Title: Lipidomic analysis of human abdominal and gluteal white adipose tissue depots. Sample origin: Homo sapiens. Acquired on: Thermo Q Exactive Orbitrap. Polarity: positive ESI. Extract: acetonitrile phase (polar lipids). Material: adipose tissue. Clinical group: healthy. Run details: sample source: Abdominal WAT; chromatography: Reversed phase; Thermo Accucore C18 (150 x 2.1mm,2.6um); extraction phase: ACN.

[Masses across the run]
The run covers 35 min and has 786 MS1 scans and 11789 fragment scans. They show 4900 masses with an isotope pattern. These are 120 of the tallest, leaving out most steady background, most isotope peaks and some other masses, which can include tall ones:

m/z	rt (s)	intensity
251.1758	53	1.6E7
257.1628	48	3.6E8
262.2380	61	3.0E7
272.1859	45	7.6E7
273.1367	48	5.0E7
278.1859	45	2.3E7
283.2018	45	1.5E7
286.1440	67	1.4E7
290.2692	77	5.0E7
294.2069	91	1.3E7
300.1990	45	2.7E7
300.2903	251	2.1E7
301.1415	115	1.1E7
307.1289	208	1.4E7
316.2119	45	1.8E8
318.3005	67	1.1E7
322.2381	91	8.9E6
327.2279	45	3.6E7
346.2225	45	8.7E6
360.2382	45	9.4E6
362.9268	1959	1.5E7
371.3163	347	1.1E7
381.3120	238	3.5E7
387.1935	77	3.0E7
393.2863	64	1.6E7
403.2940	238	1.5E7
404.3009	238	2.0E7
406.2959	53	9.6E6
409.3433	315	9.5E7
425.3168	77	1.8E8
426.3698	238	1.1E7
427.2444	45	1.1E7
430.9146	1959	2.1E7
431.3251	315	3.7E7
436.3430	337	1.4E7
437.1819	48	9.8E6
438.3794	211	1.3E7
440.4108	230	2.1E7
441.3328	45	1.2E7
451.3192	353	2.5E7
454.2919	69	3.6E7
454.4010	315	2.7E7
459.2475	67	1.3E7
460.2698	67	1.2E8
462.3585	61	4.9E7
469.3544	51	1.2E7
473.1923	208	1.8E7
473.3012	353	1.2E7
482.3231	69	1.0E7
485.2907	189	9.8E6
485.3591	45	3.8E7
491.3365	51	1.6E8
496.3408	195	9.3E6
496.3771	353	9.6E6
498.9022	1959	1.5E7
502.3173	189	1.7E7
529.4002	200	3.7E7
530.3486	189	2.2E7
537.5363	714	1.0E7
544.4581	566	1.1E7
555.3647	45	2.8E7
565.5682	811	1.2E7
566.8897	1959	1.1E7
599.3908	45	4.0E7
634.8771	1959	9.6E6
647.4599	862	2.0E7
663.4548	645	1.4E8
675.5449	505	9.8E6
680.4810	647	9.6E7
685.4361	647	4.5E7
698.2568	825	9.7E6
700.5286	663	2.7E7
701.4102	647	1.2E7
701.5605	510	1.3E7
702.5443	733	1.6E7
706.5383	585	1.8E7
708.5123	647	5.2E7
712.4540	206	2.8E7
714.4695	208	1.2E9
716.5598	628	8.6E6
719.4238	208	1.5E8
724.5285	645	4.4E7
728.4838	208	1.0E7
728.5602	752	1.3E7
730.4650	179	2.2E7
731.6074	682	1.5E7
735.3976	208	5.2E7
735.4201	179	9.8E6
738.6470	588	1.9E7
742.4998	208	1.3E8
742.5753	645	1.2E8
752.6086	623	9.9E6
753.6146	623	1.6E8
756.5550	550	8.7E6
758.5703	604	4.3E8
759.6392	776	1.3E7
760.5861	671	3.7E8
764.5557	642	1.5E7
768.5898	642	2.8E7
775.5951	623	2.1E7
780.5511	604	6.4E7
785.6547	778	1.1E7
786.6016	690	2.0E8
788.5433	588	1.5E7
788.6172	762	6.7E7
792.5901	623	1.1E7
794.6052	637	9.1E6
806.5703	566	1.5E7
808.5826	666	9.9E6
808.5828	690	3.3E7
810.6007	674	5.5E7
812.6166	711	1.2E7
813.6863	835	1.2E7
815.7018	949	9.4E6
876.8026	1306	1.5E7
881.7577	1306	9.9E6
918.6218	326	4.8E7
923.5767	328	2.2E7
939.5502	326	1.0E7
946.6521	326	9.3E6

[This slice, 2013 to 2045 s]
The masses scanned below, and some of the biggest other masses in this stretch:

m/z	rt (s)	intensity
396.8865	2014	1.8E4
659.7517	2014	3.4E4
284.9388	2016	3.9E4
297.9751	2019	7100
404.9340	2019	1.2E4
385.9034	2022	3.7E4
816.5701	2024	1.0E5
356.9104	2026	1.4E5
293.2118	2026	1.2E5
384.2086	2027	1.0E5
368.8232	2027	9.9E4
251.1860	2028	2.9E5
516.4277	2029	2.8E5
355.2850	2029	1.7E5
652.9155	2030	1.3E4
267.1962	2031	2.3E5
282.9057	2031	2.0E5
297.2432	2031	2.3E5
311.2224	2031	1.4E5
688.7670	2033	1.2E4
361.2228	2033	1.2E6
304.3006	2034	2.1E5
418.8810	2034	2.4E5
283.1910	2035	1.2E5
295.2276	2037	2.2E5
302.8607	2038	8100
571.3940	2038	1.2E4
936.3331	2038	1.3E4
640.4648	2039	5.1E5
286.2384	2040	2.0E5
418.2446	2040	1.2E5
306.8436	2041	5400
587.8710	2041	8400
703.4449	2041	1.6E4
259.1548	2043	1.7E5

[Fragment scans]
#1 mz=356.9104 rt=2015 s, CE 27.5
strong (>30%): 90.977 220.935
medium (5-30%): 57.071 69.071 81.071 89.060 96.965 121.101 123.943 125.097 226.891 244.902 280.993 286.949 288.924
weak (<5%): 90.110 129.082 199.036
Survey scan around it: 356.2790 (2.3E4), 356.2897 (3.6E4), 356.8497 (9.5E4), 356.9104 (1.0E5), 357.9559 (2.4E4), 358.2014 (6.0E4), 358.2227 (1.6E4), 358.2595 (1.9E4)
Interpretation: Likely inorganic or metal-containing ion. The spectrum may be mixed.

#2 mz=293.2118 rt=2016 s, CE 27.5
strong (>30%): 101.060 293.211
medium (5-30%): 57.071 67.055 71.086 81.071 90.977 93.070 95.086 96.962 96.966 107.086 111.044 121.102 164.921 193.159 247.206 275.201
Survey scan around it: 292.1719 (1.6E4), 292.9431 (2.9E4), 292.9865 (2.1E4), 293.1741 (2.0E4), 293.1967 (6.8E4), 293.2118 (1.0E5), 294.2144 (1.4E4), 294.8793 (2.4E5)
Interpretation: Ion formula probably C18H29O3+. The spectrum may be mixed.
Peaks:
- m/z 57.071 C4H9+
- m/z 67.055 C5H7+
- m/z 71.086 C5H11+
- m/z 81.071 C6H9+
- m/z 93.070 C7H9+
- m/z 95.086 C7H11+
- m/z 101.060 C5H9O2+
- m/z 107.086 C8H11+
- m/z 111.044 C6H7O2+
- m/z 121.102 C9H13+
- m/z 193.159 C13H21O+
- m/z 247.206 C17H27O+ loss of CH2O2
- m/z 275.201 C18H27O2+ loss of H2O
- m/z 293.211 C18H29O3+ precursor

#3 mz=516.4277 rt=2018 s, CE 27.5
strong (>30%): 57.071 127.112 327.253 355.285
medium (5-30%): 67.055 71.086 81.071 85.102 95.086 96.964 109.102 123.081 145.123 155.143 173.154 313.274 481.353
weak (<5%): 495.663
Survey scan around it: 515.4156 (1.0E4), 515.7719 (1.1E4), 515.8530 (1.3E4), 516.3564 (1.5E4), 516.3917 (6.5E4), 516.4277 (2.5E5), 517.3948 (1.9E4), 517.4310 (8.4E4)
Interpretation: Likely formula C29H54O6 ([M+NH4]+, ion C29H58NO6+). Likely class: Glycerolipids.
Peaks:
- m/z 57.071 C4H9+
- m/z 67.055 C5H7+
- m/z 71.086 C5H11+
- m/z 81.071 C6H9+
- m/z 85.102 C6H13+
- m/z 95.086 C7H11+
- m/z 109.102 C8H13+
- m/z 123.081 C8H11O+
- m/z 127.112 C8H15O+
- m/z 145.123 C8H17O2+
- m/z 155.143 C10H19O+
- m/z 173.154 C10H21O2+
- m/z 313.274 C19H37O3+
- m/z 327.253 C19H35O4+
- m/z 355.285 C21H39O4+

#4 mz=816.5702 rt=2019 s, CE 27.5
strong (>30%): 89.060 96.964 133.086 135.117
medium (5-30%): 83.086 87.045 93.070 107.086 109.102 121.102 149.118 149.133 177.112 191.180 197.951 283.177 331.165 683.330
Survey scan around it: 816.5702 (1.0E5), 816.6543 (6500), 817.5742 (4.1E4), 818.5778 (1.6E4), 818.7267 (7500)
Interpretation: Ion formula probably C40H82NO15+. This spectrum alone may not be enough to confirm it.
Candidates for C40H78O15 [M+NH4]+, with the chance of each:
- CCCCCCCC(=O)OCCOCCOCCOCCOCCOCCOCCOCCOCCOCCOCCOCCOC(=O)CCCCCCC: 0.31
- CCCCCCCCCC(=O)OCCOCCOCCOCCOCCOCCOCCOCCOCCOCCOCCOCCOC(=O)CCCCC: 0.08
- CCCCC(CC)C(=O)OCCOCCOCCOCCOCCOCCOCCOCCOCCOCCOCCOCCOC(=O)C(CC)CCCC: 0.08
- CCCCCCCC(=O)OCCOCCOCCOCCOCCOCCOCCOCCOCCOCCOCCOCCOC(=O)C(CC)CCCC: 0.06
- not listed: 0.47
Peaks:
- m/z 83.086 C6H11+
- m/z 87.045 C4H7O2+
- m/z 89.060 C4H9O2+
- m/z 93.070 C7H9+
- m/z 107.086 C8H11+
- m/z 109.102 C8H13+
- m/z 121.102 C9H13+
- m/z 133.086 C6H13O3+
- m/z 135.117 C10H15+
- m/z 149.118 C7H17O3+
- m/z 149.133 C11H17+
- m/z 177.112 C8H17O4+
- m/z 191.180 C14H23+
- m/z 283.177 C12H27O7+

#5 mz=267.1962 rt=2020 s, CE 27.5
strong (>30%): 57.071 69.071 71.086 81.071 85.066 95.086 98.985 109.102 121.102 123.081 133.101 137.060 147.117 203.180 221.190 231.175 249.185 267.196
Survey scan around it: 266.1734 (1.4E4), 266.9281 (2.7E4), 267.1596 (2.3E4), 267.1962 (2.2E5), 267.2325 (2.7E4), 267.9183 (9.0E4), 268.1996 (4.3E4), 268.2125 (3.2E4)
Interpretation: The ion is C16H27O3+.
Peaks:
- m/z 57.071 C4H9+
- m/z 69.071 C5H9+
- m/z 71.086 C5H11+
- m/z 81.071 C6H9+
- m/z 85.066 C5H9O+
- m/z 95.086 C7H11+
- m/z 109.102 C8H13+
- m/z 121.102 C9H13+
- m/z 123.081 C8H11O+
- m/z 133.101 C10H13+
- m/z 137.060 C8H9O2+
- m/z 147.117 C11H15+
- m/z 203.180 C15H23+ loss of CH2O2 + H2O
- m/z 221.190 C15H25O+ loss of CH2O2
- m/z 231.175 C16H23O+ loss of 2 H2O
- m/z 249.185 C16H25O2+ loss of H2O
- m/z 267.196 C16H27O3+ precursor

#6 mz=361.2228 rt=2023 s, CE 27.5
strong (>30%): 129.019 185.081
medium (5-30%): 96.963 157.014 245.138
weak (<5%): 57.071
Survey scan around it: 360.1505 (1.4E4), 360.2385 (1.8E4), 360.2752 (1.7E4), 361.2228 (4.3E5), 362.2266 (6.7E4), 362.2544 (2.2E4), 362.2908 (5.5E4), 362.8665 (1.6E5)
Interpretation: Level 2: Tributyl citrate | C18H32O7 | [M+H]+ | O(CCCC)C(=O)C(O)(CC(=O)OCCCC)CC(=O)OCCCC Regioisomers cannot be ruled out by MS2. Class: Organic acids and derivatives / Carboxylic acids and derivatives.
Peaks:
- m/z 57.071 C4H9+
- m/z 129.019 C5H5O4+
- m/z 157.014 C6H5O5+
- m/z 185.081 C9H13O4+

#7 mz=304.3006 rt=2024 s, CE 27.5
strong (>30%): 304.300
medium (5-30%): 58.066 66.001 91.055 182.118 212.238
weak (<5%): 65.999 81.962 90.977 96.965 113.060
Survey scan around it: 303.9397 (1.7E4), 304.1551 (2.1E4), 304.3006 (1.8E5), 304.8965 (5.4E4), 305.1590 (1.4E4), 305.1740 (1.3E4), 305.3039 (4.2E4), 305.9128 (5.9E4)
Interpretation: Benzododecinium, CCCCCCCCCCCC[N+](C)(C)Cc1ccccc1 or a close isomer (C21H38N, [M]+). Likely class: Benzene and substituted derivatives.
Peaks:
- m/z 58.066 C3H8N+
- m/z 91.055 C7H7+
- m/z 212.238 C14H30N+ loss of C7H8
- m/z 304.300 C21H38N+ precursor

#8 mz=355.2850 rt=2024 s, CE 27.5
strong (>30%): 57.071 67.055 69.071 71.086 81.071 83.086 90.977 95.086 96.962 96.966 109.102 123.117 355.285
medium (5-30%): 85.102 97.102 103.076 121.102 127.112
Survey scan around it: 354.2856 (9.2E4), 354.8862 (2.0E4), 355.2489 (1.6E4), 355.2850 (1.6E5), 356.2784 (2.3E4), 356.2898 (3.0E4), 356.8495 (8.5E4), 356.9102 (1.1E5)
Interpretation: The ion is C21H39O4+.
Peaks:
- m/z 57.071 C4H9+
- m/z 67.055 C5H7+
- m/z 69.071 C5H9+
- m/z 71.086 C5H11+
- m/z 81.071 C6H9+
- m/z 83.086 C6H11+
- m/z 85.102 C6H13+
- m/z 95.086 C7H11+
- m/z 97.102 C7H13+
- m/z 103.076 C5H11O2+
- m/z 109.102 C8H13+
- m/z 121.102 C9H13+
- m/z 123.117 C9H15+
- m/z 127.112 C8H15O+
- m/z 355.285 C21H39O4+ precursor

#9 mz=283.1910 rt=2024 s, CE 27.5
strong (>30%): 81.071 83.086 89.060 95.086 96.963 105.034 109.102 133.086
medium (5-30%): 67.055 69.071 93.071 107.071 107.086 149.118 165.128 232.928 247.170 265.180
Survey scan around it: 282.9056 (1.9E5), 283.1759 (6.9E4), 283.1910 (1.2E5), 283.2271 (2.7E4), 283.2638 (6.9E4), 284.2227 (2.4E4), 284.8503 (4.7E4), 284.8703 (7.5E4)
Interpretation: Likely formula C16H26O4 ([M+H]+, ion C16H27O4+).
Candidates for C16H26O4 [M+H]+, with the chance of each:
- [(2E,10E)-12-acetyloxydodeca-2,10-dienyl] acetate, CC(=O)OCC=CCCCCCCC=CCOC(C)=O: 0.06
- [(2E,8E)-10-acetyloxy-2,9-dimethyldeca-2,8-dienyl] acetate, CC(=O)OCC(C)=CCCCCC=C(C)COC(C)=O: 0.04
- (4-acetyloxycyclododec-2-en-1-yl) acetate, CC(=O)OC1C=CC(OC(C)=O)CCCCCCCC1: 0.03
- not listed: 0.87
Peaks:
- m/z 67.055 C5H7+
- m/z 69.071 C5H9+
- m/z 81.071 C6H9+
- m/z 83.086 C6H11+
- m/z 93.071 C7H9+
- m/z 95.086 C7H11+
- m/z 105.034 C7H5O+
- m/z 107.071 C4H11O3+
- m/z 107.086 C8H11+
- m/z 109.102 C8H13+
- m/z 149.118 C7H17O3+
- m/z 165.128 C11H17O+
- m/z 247.170 C16H23O2+ loss of 2 H2O

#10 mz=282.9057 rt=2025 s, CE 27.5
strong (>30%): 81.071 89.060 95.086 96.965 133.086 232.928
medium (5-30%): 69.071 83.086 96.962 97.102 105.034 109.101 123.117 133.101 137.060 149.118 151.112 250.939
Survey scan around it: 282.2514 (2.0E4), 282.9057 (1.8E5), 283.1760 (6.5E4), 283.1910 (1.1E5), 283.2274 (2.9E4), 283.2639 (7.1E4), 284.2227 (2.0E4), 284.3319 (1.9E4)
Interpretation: By mass alone: 81.071 C6H9+, 69.071 C5H9+. The spectrum may be mixed.

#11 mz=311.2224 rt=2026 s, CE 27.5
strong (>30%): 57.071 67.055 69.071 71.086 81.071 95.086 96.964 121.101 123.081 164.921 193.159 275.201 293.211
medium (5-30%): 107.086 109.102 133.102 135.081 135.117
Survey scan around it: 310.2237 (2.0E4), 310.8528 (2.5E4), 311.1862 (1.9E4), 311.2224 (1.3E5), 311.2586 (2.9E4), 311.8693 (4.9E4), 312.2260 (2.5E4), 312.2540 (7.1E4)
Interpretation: The ion is C18H31O4+.
Peaks:
- m/z 57.071 C4H9+
- m/z 67.055 C5H7+
- m/z 69.071 C5H9+
- m/z 71.086 C5H11+
- m/z 81.071 C6H9+
- m/z 95.086 C7H11+
- m/z 107.086 C8H11+
- m/z 109.102 C8H13+
- m/z 121.101 C9H13+
- m/z 123.081 C8H11O+
- m/z 133.102 C10H13+
- m/z 135.081 C9H11O+
- m/z 135.117 C10H15+
- m/z 193.159 C13H21O+
- m/z 275.201 C18H27O2+ loss of 2 H2O

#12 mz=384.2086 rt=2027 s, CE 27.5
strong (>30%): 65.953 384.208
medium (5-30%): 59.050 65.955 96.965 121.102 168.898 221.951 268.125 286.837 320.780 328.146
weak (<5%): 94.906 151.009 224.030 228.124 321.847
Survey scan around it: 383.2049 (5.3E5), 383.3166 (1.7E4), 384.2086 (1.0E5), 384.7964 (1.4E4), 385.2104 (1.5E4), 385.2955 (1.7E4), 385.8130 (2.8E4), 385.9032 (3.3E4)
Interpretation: The ion is C18H32NaO7+. The selected precursor is its M+1 isotope peak.

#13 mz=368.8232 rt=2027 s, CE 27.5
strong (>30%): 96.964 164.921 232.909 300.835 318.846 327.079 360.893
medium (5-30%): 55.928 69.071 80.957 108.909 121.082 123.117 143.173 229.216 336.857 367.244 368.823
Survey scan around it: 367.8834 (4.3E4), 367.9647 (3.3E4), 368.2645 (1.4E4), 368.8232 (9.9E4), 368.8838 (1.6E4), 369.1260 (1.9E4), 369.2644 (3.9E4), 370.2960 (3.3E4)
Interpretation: Likely inorganic or metal-containing ion. The spectrum may be mixed.

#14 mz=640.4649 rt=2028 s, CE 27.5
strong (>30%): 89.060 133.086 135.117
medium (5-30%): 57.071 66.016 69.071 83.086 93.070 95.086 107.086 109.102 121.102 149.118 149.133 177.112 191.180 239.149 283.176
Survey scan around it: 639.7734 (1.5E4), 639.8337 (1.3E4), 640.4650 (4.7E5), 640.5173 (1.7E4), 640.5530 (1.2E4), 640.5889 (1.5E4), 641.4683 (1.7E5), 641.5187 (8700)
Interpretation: Ion formula probably C32H66NO11+. This spectrum alone may not be enough to confirm it.
Peaks:
- m/z 57.071 C4H9+
- m/z 69.071 C5H9+
- m/z 83.086 C6H11+
- m/z 89.060 C4H9O2+
- m/z 93.070 C7H9+
- m/z 95.086 C7H11+
- m/z 107.086 C8H11+
- m/z 109.102 C8H13+
- m/z 121.102 C9H13+
- m/z 133.086 C6H13O3+
- m/z 135.117 C10H15+
- m/z 149.118 C7H17O3+
- m/z 149.133 C11H17+
- m/z 177.112 C8H17O4+
- m/z 191.180 C14H23+
- m/z 239.149 C10H23O6+
- m/z 283.176 C12H27O7+

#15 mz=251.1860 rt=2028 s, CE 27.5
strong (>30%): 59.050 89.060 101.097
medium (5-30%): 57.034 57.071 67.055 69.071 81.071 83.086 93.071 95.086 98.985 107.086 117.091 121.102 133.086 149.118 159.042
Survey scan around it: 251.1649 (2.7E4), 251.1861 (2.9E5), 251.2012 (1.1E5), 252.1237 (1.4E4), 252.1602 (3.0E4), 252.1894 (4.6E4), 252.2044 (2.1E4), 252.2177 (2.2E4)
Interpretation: Likely formula C12H26O5 ([M+H]+, ion C12H27O5+).
Peaks:
- m/z 57.034 C3H5O+
- m/z 57.071 C4H9+
- m/z 59.050 C3H7O+
- m/z 67.055 C5H7+
- m/z 69.071 C5H9+
- m/z 81.071 C6H9+
- m/z 83.086 C6H11+
- m/z 89.060 C4H9O2+
- m/z 93.071 C7H9+
- m/z 95.086 C7H11+
- m/z 101.097 C6H13O+
- m/z 107.086 C8H11+
- m/z 117.091 C6H13O2+
- m/z 121.102 C9H13+
- m/z 133.086 C6H13O3+
- m/z 149.118 C7H17O3+

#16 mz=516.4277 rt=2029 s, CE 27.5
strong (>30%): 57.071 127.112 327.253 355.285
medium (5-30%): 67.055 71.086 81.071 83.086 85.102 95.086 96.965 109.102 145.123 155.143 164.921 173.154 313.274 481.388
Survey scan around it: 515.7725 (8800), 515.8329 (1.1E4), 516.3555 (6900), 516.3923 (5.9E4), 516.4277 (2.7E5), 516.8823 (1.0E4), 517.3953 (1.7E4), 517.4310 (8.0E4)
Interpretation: Likely formula C29H54O6 ([M+NH4]+, ion C29H58NO6+). Likely class: Glycerolipids.
Peaks:
- m/z 57.071 C4H9+
- m/z 67.055 C5H7+
- m/z 71.086 C5H11+
- m/z 81.071 C6H9+
- m/z 83.086 C6H11+
- m/z 85.102 C6H13+
- m/z 95.086 C7H11+
- m/z 109.102 C8H13+
- m/z 127.112 C8H15O+
- m/z 145.123 C8H17O2+
- m/z 155.143 C10H19O+
- m/z 173.154 C10H21O2+
- m/z 355.285 C21H39O4+

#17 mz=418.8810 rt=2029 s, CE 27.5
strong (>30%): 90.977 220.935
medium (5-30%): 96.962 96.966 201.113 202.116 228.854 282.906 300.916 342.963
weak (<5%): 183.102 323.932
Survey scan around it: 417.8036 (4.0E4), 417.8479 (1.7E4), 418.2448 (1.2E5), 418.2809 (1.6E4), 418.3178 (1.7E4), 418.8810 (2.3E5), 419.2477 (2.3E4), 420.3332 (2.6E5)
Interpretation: Likely inorganic or metal-containing ion.

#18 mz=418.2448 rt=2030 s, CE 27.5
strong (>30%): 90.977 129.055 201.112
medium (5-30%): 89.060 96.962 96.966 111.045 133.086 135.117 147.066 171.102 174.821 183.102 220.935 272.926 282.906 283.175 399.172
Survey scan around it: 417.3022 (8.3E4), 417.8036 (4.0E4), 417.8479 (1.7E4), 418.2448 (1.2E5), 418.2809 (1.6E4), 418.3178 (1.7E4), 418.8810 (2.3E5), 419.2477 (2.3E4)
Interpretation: The ion is C20H36NO8+.
Peaks:
- m/z 89.060 C4H9O2+
- m/z 111.045 C6H7O2+
- m/z 129.055 C6H9O3+
- m/z 133.086 C6H13O3+
- m/z 135.117 C10H15+
- m/z 147.066 C6H11O4+
- m/z 171.102 C9H15O3+
- m/z 183.102 C10H15O3+
- m/z 201.112 C10H17O4+

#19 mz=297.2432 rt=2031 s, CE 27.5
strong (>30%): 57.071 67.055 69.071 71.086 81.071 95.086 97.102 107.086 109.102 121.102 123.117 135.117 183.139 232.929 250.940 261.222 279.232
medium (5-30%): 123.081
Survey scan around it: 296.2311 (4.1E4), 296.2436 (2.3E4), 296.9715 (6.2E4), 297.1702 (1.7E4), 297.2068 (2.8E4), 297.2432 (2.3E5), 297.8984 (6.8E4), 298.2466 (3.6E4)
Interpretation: The ion is C18H33O3+.
Peaks:
- m/z 57.071 C4H9+
- m/z 67.055 C5H7+
- m/z 69.071 C5H9+
- m/z 71.086 C5H11+
- m/z 81.071 C6H9+
- m/z 95.086 C7H11+
- m/z 97.102 C7H13+
- m/z 107.086 C8H11+
- m/z 109.102 C8H13+
- m/z 121.102 C9H13+
- m/z 123.081 C8H11O+
- m/z 123.117 C9H15+
- m/z 135.117 C10H15+
- m/z 183.139 C11H19O2+
- m/z 261.222 C18H29O+ loss of 2 H2O
- m/z 279.232 C18H31O2+ loss of H2O

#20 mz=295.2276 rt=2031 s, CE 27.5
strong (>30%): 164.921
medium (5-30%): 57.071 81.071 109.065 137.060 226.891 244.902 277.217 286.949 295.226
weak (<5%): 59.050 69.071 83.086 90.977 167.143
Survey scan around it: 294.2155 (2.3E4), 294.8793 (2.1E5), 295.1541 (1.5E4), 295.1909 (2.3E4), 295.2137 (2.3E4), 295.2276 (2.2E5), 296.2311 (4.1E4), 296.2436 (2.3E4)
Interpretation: Likely formula C18H30O3 ([M+H]+, ion C18H31O3+). Some main peaks are unassigned, so the spectrum may be mixed. The spectrum may be mixed.

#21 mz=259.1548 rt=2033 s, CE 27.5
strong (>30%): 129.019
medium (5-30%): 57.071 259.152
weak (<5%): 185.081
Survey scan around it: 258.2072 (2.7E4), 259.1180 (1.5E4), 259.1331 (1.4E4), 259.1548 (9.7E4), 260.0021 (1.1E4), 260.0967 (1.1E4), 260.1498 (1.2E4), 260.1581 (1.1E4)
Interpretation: Likely formula C13H22O5 ([M+H]+, ion C13H23O5+). Likely class: Keto acids and derivatives.
Candidates for C13H22O5 [M+H]+, with the chance of each:
- bis(2-methylpropyl) 3-oxopentanedioate, CC(C)COC(=O)CC(=O)CC(=O)OCC(C)C: 0.07
- dibutyl 3-oxopentanedioate, CCCCOC(=O)CC(=O)CC(=O)OCCCC: 0.07
- dibutyl 2-acetylpropanedioate, CCCCOC(=O)C(C(C)=O)C(=O)OCCCC: 0.06
- bis(2-methylpropyl) 2-acetylpropanedioate, CC(=O)C(C(=O)OCC(C)C)C(=O)OCC(C)C: 0.05
- not listed: 0.75
Peaks:
- m/z 57.071 C4H9+
- m/z 129.019 C5H5O4+
- m/z 185.081 C9H13O4+ loss of C4H10O
- m/z 259.152 C13H23O5+ precursor

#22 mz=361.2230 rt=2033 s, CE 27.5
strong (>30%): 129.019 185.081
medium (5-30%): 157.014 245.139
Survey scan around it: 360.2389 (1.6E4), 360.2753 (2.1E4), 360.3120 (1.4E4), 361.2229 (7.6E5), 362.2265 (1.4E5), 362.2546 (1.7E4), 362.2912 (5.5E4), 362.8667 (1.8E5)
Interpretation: Tributyl citrate, C18H32O7, [M+H]+, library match (level 2). SMILES C(C(=O)OCCCC)C(O)(CC(=O)OCCCC)C(=O)OCCCC Regioisomers cannot be ruled out by MS2. Compound class: Organic acids and derivatives > Carboxylic acids and derivatives.
Peaks:
- m/z 129.019 C5H5O4+
- m/z 157.014 C6H5O5+
- m/z 185.081 C9H13O4+

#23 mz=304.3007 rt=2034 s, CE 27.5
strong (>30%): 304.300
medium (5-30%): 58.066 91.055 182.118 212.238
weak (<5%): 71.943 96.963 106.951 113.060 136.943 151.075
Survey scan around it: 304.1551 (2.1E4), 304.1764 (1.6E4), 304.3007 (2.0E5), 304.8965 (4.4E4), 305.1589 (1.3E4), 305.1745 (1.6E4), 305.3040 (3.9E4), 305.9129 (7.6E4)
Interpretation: Benzododecinium, CCCCCCCCCCCC[N+](C)(C)Cc1ccccc1 or a close isomer (C21H38N, [M]+). Likely class: Benzene and substituted derivatives.
Peaks:
- m/z 58.066 C3H8N+
- m/z 91.055 C7H7+
- m/z 212.238 C14H30N+ loss of C7H8
- m/z 304.300 C21H38N+ precursor

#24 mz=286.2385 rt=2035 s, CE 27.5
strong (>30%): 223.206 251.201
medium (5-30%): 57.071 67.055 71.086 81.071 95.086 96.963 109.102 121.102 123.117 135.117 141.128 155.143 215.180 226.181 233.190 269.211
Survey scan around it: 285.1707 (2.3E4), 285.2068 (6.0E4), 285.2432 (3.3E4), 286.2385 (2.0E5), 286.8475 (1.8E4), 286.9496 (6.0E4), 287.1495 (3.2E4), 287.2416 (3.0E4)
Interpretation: The ion is C16H32NO3+.
Peaks:
- m/z 57.071 C4H9+
- m/z 67.055 C5H7+
- m/z 71.086 C5H11+
- m/z 81.071 C6H9+
- m/z 95.086 C7H11+
- m/z 109.102 C8H13+
- m/z 121.102 C9H13+
- m/z 123.117 C9H15+
- m/z 135.117 C10H15+
- m/z 141.128 C9H17O+
- m/z 155.143 C10H19O+
- m/z 215.180 C16H23+
- m/z 223.206 C15H27O+ loss of CH5NO2
- m/z 226.181 C13H24NO2+ loss of C3H8O
- m/z 233.190 C16H25O+ loss of 2 H2O + NH3
- m/z 251.201 C16H27O2+ loss of H2O + NH3
- m/z 269.211 C16H29O3+ loss of NH3

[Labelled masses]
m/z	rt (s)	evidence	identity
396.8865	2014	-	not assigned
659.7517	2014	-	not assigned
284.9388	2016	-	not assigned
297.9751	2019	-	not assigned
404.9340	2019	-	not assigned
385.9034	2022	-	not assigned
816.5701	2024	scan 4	tentatively C40H82NO15+
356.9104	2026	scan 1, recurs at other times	probably an inorganic or metal-containing ion (perhaps background, or a peak's tail)
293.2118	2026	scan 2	tentatively C18H29O3+ (the spectrum may be mixed)
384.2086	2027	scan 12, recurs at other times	perhaps an isotope peak of C18H32NaO7+ (perhaps background, or a peak's tail)
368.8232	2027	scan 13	probably an inorganic or metal-containing ion
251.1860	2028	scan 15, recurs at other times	probably C12H26O5 [M+H]+ (perhaps background, or a peak's tail)
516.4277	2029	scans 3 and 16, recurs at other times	probably C29H54O6 [M+NH4]+ (perhaps background, or a peak's tail)
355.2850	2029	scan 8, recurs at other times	C21H39O4+ (perhaps background, or a peak's tail)
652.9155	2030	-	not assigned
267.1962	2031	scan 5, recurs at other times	C16H27O3+ (perhaps background, or a peak's tail)
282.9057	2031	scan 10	not assigned
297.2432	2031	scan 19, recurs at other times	C18H33O3+ (perhaps background, or a peak's tail)
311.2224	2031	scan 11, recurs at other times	C18H31O4+ (perhaps background, or a peak's tail)
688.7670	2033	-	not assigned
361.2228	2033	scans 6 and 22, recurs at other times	putatively Tributyl citrate, C18H32O7 [M+H]+, usually a lab contaminant (perhaps background, or a peak's tail)
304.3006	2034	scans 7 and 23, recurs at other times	Benzododecinium or an isomer, C21H38N [M]+, usually a lab contaminant (perhaps background, or a peak's tail)
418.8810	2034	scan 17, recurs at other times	probably an inorganic or metal-containing ion (perhaps background, or a peak's tail)
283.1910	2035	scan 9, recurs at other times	probably C16H26O4 [M+H]+ (perhaps background, or a peak's tail)
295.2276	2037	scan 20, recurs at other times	probably C18H30O3 [M+H]+ (the spectrum may be mixed) (perhaps background, or a peak's tail)
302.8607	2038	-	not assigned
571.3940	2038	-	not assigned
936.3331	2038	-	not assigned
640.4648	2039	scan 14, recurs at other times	tentatively C32H66NO11+ (perhaps background, or a peak's tail)
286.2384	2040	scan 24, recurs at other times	C16H32NO3+ (perhaps background, or a peak's tail)
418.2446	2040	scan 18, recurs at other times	C20H36NO8+ (perhaps background, or a peak's tail)
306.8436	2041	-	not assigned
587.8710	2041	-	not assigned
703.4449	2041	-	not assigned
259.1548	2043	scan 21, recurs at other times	probably C13H22O5 [M+H]+ (perhaps background, or a peak's tail)